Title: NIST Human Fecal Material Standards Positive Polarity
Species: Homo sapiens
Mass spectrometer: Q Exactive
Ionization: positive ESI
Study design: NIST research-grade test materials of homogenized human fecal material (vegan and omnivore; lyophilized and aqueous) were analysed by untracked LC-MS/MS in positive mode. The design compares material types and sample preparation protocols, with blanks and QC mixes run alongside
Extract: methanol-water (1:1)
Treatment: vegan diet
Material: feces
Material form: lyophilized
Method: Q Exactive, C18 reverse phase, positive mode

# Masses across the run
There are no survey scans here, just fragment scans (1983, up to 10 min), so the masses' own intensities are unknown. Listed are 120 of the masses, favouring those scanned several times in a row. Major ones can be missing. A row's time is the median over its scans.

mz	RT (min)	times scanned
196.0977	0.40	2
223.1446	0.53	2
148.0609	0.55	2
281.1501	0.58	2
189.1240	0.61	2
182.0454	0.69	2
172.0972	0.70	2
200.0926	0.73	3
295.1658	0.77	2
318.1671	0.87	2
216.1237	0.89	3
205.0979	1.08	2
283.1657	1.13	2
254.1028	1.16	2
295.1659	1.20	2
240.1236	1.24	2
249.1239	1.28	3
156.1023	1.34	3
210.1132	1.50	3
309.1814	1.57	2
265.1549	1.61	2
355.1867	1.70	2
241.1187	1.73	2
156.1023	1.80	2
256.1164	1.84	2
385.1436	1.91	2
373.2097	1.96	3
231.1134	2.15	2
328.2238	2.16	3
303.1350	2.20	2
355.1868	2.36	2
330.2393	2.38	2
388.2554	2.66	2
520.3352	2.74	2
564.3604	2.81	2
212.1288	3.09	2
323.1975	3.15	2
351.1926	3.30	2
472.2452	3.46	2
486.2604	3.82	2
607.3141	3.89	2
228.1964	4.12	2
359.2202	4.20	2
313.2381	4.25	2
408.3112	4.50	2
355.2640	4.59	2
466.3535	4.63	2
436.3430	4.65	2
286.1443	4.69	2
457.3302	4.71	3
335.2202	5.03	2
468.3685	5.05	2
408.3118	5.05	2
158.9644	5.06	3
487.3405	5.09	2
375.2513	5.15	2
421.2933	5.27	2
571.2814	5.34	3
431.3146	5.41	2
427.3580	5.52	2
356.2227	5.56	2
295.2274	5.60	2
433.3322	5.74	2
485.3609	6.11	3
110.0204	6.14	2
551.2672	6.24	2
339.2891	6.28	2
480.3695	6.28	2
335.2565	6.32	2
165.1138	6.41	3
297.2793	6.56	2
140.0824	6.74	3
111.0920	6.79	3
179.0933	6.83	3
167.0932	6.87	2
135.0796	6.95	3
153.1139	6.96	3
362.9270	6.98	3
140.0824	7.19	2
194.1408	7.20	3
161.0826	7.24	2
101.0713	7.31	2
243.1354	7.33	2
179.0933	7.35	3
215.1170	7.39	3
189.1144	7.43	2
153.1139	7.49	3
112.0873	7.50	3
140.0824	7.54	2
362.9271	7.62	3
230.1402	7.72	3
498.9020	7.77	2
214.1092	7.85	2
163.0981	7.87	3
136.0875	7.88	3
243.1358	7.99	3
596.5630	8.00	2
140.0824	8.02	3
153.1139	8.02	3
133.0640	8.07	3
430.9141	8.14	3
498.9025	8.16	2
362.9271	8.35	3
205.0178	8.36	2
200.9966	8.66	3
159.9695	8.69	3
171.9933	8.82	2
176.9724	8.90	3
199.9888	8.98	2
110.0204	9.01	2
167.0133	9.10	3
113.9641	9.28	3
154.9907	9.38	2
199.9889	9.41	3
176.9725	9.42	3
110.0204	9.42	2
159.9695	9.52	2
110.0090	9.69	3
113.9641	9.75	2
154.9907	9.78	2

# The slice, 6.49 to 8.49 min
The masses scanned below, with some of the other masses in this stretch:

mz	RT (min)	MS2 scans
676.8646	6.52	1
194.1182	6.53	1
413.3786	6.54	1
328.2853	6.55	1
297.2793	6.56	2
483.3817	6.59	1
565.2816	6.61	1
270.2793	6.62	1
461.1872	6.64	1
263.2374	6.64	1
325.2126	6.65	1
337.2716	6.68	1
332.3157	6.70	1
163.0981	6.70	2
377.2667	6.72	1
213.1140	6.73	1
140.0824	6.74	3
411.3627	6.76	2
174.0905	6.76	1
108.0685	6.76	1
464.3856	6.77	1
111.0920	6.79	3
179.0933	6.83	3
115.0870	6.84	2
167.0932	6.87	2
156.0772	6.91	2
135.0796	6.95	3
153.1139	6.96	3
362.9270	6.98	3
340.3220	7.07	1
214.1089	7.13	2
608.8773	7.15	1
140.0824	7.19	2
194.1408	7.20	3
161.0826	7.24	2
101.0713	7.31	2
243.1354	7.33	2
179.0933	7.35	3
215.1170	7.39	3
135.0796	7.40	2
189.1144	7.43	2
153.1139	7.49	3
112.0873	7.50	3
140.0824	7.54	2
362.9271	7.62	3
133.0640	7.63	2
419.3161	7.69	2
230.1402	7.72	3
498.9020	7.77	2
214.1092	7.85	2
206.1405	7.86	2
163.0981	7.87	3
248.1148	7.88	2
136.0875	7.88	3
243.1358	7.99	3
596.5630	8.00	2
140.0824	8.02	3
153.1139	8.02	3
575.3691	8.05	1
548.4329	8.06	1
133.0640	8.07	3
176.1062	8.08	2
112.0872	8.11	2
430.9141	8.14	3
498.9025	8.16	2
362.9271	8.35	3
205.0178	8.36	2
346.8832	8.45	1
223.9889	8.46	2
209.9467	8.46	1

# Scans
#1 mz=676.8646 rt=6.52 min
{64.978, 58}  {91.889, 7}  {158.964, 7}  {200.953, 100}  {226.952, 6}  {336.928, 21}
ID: Likely inorganic or metal-containing ion. Estimated probability 0.80.

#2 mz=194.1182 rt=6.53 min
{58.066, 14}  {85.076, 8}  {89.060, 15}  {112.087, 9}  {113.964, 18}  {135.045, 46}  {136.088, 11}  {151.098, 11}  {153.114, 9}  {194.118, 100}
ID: Likely formula C11H15NO2 ([M+H]+, ion C11H16NO2+).

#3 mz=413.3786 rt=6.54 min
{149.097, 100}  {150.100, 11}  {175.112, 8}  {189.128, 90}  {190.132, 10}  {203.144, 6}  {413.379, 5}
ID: Tentatively alpha-Tocopherol, Cc1c(C)c2c(c(C)c1O)CCC(C)(CCCC(C)CCCC(C)CCCC(C)C)O2 or a related isomer (C29H50O2, [M+H-H2O]+). Estimated probability 0.60.
Peak assignments:
- 149.097 C10H13O+
- 175.112 C12H15O+
- 189.128 C13H17O+
- 203.144 C14H19O+
- 413.379 precursor

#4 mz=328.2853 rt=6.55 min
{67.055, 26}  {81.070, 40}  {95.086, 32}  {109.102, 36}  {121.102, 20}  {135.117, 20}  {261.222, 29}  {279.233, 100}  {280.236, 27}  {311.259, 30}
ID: Tentatively the lipid FA 18:2;O methyl ester (C19H34O3, [M+NH4]+). Estimated probability 0.58.
Peak assignments:
- 67.055 C5H7+
- 81.070 C6H9+
- 95.086 C7H11+
- 109.102 C8H13+
- 121.102 C9H13+
- 135.117 C10H15+
- 261.222 C18H29O+
- 279.233 C18H31O2+
- 311.259 C19H35O3+

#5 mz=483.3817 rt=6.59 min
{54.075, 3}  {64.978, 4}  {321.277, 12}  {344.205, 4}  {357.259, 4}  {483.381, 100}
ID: Tentative composition C30H52NaO3+.

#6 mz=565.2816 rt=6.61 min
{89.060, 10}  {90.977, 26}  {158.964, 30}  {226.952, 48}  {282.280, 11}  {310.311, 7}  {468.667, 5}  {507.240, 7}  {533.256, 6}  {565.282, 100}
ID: Precursor loses CH4O to 533.256. Low-mass fragments fit 89.060 C4H9O2+. Often a marker: 89.060 (polyethylene glycol unit); isomers are possible. No formula scored well. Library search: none.

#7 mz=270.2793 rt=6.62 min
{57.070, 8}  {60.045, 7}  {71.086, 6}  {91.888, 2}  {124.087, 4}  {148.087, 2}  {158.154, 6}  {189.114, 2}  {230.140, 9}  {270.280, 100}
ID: Likely formula C17H35NO ([M+H]+, ion C17H36NO+). Estimated probability 0.89.
Peak assignments:
- 57.070 C4H9+
- 60.045 C2H6NO+
- 71.086 C5H11+
- 158.154 C9H20NO+
- 270.280 precursor
Possible structures for C17H35NO [M+H]+ (probability):
- N-octylnonanamide, CCCCCCCCNC(=O)CCCCCCCC (0.10)
- N,N-bis(2-ethylhexyl)formamide, CCCCC(CC)CN(C=O)CC(CC)CCCC (0.05)
- 7-methyl-N-octyloctanamide, CCCCCCCCNC(=O)CCCCCC(C)C (0.04)
- something else (0.81)

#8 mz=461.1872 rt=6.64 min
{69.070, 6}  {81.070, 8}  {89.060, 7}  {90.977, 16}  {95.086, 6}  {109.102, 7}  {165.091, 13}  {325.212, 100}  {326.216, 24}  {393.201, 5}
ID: Low-mass fragments fit 165.091 C10H13O2+, 109.102 C8H13+, 95.086 C7H11+, 89.060 C4H9O2+, 81.070 C6H9+, 69.070 C5H9+. No formula scored well. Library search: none.

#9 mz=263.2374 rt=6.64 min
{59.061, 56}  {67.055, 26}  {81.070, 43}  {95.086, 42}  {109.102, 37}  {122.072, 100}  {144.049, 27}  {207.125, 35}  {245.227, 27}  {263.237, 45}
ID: Ion formula C18H31O+; adduct and structure open. Estimated probability 1.00.
Peak assignments:
- 67.055 C5H7+
- 81.070 C6H9+
- 95.086 C7H11+
- 109.102 C8H13+
- 245.227 C18H29+
- 263.237 precursor

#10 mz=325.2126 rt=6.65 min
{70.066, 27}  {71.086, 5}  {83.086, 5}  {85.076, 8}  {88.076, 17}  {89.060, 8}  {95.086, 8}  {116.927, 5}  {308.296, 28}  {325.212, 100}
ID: Low-mass fragments fit 95.086 C7H11+, 89.060 C4H9O2+, 88.076 C4H10NO+, 85.076 C4H9N2+, 83.086 C6H11+, 71.086 C5H11+, 70.066 C4H8N+. Often a marker: 89.060 (polyethylene glycol unit), 70.066 (proline immonium); isomers are possible. No formula scored well. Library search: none.

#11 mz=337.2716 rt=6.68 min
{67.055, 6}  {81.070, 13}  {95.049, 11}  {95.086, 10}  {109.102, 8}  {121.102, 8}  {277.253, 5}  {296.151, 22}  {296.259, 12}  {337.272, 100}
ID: Low-mass fragments fit 121.102 C9H13+, 109.102 C8H13+, 95.086 C7H11+, 95.049 C6H7O+, 81.070 C6H9+, 67.055 C5H7+. No formula scored well. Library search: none.

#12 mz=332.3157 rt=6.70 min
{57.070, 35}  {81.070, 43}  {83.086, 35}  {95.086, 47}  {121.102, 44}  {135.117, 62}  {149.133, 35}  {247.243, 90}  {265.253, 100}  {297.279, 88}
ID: Likely formula C19H38O3 ([M+NH4]+, ion C19H42NO3+). Estimated probability 0.96. Likely class: Fatty Acyls.
Peak assignments:
- 57.070 C4H9+
- 81.070 C6H9+
- 83.086 C6H11+
- 95.086 C7H11+
- 121.102 C9H13+
- 135.117 C10H15+
- 149.133 C11H17+
- 247.243 C18H31+
- 265.253 C18H33O+
- 297.279 C19H37O2+
Possible structures for C19H38O3 [M+NH4]+ (probability):
- Methyl 12-hydroxyoctadecanoate, CCCCCCC(O)CCCCCCCCCCC(=O)OC (0.14)
- methyl 10-hydroxyoctadecanoate, CCCCCCCCC(O)CCCCCCCCC(=O)OC (0.10)
- methyl (9R)-9-hydroxyoctadecanoate, CCCCCCCCCC(O)CCCCCCCC(=O)OC (0.08)
- methyl 11-hydroxyoctadecanoate, CCCCCCCC(O)CCCCCCCCCC(=O)OC (0.07)
- methyl 13-hydroxyoctadecanoate, CCCCCC(O)CCCCCCCCCCCC(=O)OC (0.03)
- something else (0.58)

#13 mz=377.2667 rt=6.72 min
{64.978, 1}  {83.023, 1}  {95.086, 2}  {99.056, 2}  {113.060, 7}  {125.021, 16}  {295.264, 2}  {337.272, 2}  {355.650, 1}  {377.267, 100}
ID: Tentatively Persenone B, CCCCCCCCCCCCCC=CC(=O)CC(O)COC(C)=O or a related isomer (C21H38O4, [M+Na]+). Estimated probability 0.53.
Peak assignments:
- 95.086 C7H11+
- 113.060 C6H9O2+
- 125.021 C4H6NaO3+
- 295.264 C19H35O2+
- 377.267 precursor

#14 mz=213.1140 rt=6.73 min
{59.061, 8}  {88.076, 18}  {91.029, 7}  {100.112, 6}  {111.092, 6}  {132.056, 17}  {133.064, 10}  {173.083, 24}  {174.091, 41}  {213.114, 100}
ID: Tentative composition C12H13N4+. Estimated probability 0.54.
Peak assignments:
- 59.061 C2H7N2+
- 91.029 C5H3N2+
- 132.056 C7H6N3+
- 133.064 C7H7N3+•
- 173.083 C9H9N4+
- 174.091 C9H10N4+•
- 213.114 precursor

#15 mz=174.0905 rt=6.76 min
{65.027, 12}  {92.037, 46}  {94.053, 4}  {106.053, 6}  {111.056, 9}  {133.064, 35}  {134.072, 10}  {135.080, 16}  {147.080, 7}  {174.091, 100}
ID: Precursor loses HCN to 147.080. Low-mass fragments fit 134.072 C7H8N3+. No formula scored well. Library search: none.

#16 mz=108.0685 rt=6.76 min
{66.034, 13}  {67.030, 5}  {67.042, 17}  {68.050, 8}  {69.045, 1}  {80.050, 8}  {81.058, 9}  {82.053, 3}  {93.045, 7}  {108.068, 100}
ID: Precursor loses HCN to 81.058. Low-mass fragments fit 93.045 C5H5N2+, 80.050 C5H6N+, 69.045 C3H5N2+, 68.050 C4H6N+, 67.030 C3H3N2+, 66.034 C4H4N+. No formula scored well. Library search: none.

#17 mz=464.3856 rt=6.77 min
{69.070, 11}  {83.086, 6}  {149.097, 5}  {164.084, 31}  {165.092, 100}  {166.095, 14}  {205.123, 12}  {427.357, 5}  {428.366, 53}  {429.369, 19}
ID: Precursor loses 2 H2O to 428.366. Low-mass fragments fit 165.092 C10H13O2+, 149.097 C10H13O+, 83.086 C6H11+, 69.070 C5H9+. Candidate ion formulas, none certain: C27H50N3O3+ 0.47. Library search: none.

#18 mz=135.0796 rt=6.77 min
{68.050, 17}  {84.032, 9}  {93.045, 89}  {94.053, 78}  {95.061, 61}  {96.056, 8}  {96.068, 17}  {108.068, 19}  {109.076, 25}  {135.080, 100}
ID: Precursor loses HCN to 108.068. Low-mass fragments fit 96.056 C4H6N3+, 95.061 C5H7N2+, 93.045 C5H5N2+, 68.050 C4H6N+. No formula scored well. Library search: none.

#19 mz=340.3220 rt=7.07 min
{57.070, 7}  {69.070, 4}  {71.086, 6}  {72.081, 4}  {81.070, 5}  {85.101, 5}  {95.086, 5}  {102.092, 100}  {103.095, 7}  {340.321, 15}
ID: Ion formula C21H42NO2+; adduct and structure open. Estimated probability 1.00.
Peak assignments:
- 57.070 C4H9+
- 69.070 C5H9+
- 71.086 C5H11+
- 72.081 C4H10N+
- 81.070 C6H9+
- 85.101 C6H13+
- 95.086 C7H11+
- 102.092 C5H12NO+
- 340.321 precursor

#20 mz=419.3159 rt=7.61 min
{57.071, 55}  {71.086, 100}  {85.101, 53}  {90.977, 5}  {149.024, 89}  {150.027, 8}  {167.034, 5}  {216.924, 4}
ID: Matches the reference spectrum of Diisononyl phthalate. Formula C26H42O4, ion [M+H]+, structure CC(C)CCCCCCOC(=O)c1ccccc1C(=O)OCCCCCCC(C)C. Regioisomers cannot be ruled out by MS2. Class: Benzene and substituted derivatives.
Peak assignments:
- 57.071 C4H9+
- 71.086 C5H11+
- 85.101 C6H13+
- 149.024 C8H5O3+

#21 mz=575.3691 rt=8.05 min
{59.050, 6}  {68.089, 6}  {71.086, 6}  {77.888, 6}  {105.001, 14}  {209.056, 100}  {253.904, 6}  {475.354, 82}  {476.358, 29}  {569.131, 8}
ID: Low-mass fragments fit 71.086 C5H11+, 59.050 C3H7O+. No formula scored well. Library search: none.

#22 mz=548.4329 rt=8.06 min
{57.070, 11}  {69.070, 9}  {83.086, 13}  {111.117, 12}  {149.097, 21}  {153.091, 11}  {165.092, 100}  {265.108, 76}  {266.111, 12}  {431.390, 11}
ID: Likely vitamin e succinate, Cc1c(C)c2c(c(C)c1OC(=O)CCC(=O)O)CCC(C)(CCCC(C)CCCC(C)CCCC(C)C)O2 or a close isomer (C33H54O5, [M+NH4]+). Estimated probability 0.71. Likely class: Prenol lipids.
Peak assignments:
- 57.070 C4H9+
- 69.070 C5H9+
- 83.086 C6H11+
- 111.117 C8H15+
- 149.097 C10H13O+
- 153.091 C9H13O2+
- 165.092 C10H13O2+
- 265.108 C14H17O5+
- 431.390 C29H51O2+

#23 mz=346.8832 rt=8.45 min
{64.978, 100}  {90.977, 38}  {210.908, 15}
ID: Likely inorganic or metal-containing ion. Estimated probability 0.80.

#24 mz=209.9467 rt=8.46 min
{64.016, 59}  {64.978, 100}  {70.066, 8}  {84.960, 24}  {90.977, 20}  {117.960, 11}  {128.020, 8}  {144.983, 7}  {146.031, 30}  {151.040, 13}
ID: No formula scored well. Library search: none.

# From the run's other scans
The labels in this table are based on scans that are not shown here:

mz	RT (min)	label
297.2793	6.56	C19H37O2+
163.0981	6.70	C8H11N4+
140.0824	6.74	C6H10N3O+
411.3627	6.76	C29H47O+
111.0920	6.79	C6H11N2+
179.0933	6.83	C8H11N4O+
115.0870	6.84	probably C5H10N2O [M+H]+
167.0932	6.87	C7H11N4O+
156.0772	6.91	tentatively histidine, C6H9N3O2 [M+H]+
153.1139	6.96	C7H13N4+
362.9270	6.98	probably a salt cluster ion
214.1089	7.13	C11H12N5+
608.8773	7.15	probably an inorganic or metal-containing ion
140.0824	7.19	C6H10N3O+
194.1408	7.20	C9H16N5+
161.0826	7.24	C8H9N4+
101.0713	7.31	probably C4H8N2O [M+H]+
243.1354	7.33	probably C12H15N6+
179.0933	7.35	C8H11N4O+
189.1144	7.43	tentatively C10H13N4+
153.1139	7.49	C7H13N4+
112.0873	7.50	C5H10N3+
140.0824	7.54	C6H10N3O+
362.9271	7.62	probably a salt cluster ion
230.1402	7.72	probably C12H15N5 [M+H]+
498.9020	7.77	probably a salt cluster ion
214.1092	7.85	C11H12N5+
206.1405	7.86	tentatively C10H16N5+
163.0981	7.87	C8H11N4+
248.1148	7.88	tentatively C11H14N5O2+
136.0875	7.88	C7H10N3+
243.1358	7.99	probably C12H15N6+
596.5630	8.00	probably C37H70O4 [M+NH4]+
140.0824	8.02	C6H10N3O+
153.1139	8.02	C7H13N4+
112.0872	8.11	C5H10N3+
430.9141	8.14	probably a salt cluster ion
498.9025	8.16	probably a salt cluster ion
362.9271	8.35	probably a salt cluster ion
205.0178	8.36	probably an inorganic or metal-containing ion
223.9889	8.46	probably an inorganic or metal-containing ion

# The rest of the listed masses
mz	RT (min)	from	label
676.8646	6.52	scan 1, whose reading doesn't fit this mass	no label
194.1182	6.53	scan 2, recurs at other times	probably C11H15NO2 [M+H]+ (perhaps background, or a peak's tail)
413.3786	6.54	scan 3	tentatively alpha-Tocopherol or an isomer, C29H50O2 [M+H-H2O]+
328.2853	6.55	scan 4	tentatively FA 18:2;O methyl ester, C19H34O3 [M+NH4]+
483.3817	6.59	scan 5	tentatively C30H52NaO3+
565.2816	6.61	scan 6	no label
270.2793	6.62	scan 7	probably C17H35NO [M+H]+
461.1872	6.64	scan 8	no label
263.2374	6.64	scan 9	C18H31O+
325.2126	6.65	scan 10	no label
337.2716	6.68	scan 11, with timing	probably [M+Na]+ of the molecule that gives 332.3157 (C19H38O3)
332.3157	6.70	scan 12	probably C19H38O3 [M+NH4]+
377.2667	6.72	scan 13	tentatively Persenone B or an isomer, C21H38O4 [M+Na]+
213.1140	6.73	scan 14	tentatively C12H13N4+
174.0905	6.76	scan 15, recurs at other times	no label (perhaps background, or a peak's tail)
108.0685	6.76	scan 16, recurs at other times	no label (perhaps background, or a peak's tail)
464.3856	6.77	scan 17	no label
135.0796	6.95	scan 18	no label
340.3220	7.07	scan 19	C21H42NO2+
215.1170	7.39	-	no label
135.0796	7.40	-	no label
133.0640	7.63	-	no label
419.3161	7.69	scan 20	putatively Diisononyl phthalate or an isomer, C26H42O4 [M+H]+, usually a lab contaminant
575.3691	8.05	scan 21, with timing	probably [M+2Na-H]+ of the molecule that gives 548.4329 (likely vitamin e succinate or an isomer)
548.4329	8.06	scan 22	likely vitamin e succinate or an isomer, C33H54O5 [M+NH4]+
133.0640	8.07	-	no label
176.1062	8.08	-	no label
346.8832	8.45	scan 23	probably an inorganic or metal-containing ion
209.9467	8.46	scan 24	no label

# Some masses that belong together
- At 6.70 min, 2 masses probably come from one molecule, C19H38O3: 332.3157 [M+NH4]+ and 337.2716 [M+Na]+.
- At 8.06 min, 2 masses probably come from one molecule, likely vitamin e succinate or an isomer (C33H54O5): 548.4329 [M+NH4]+ and 575.3691 [M+2Na-H]+.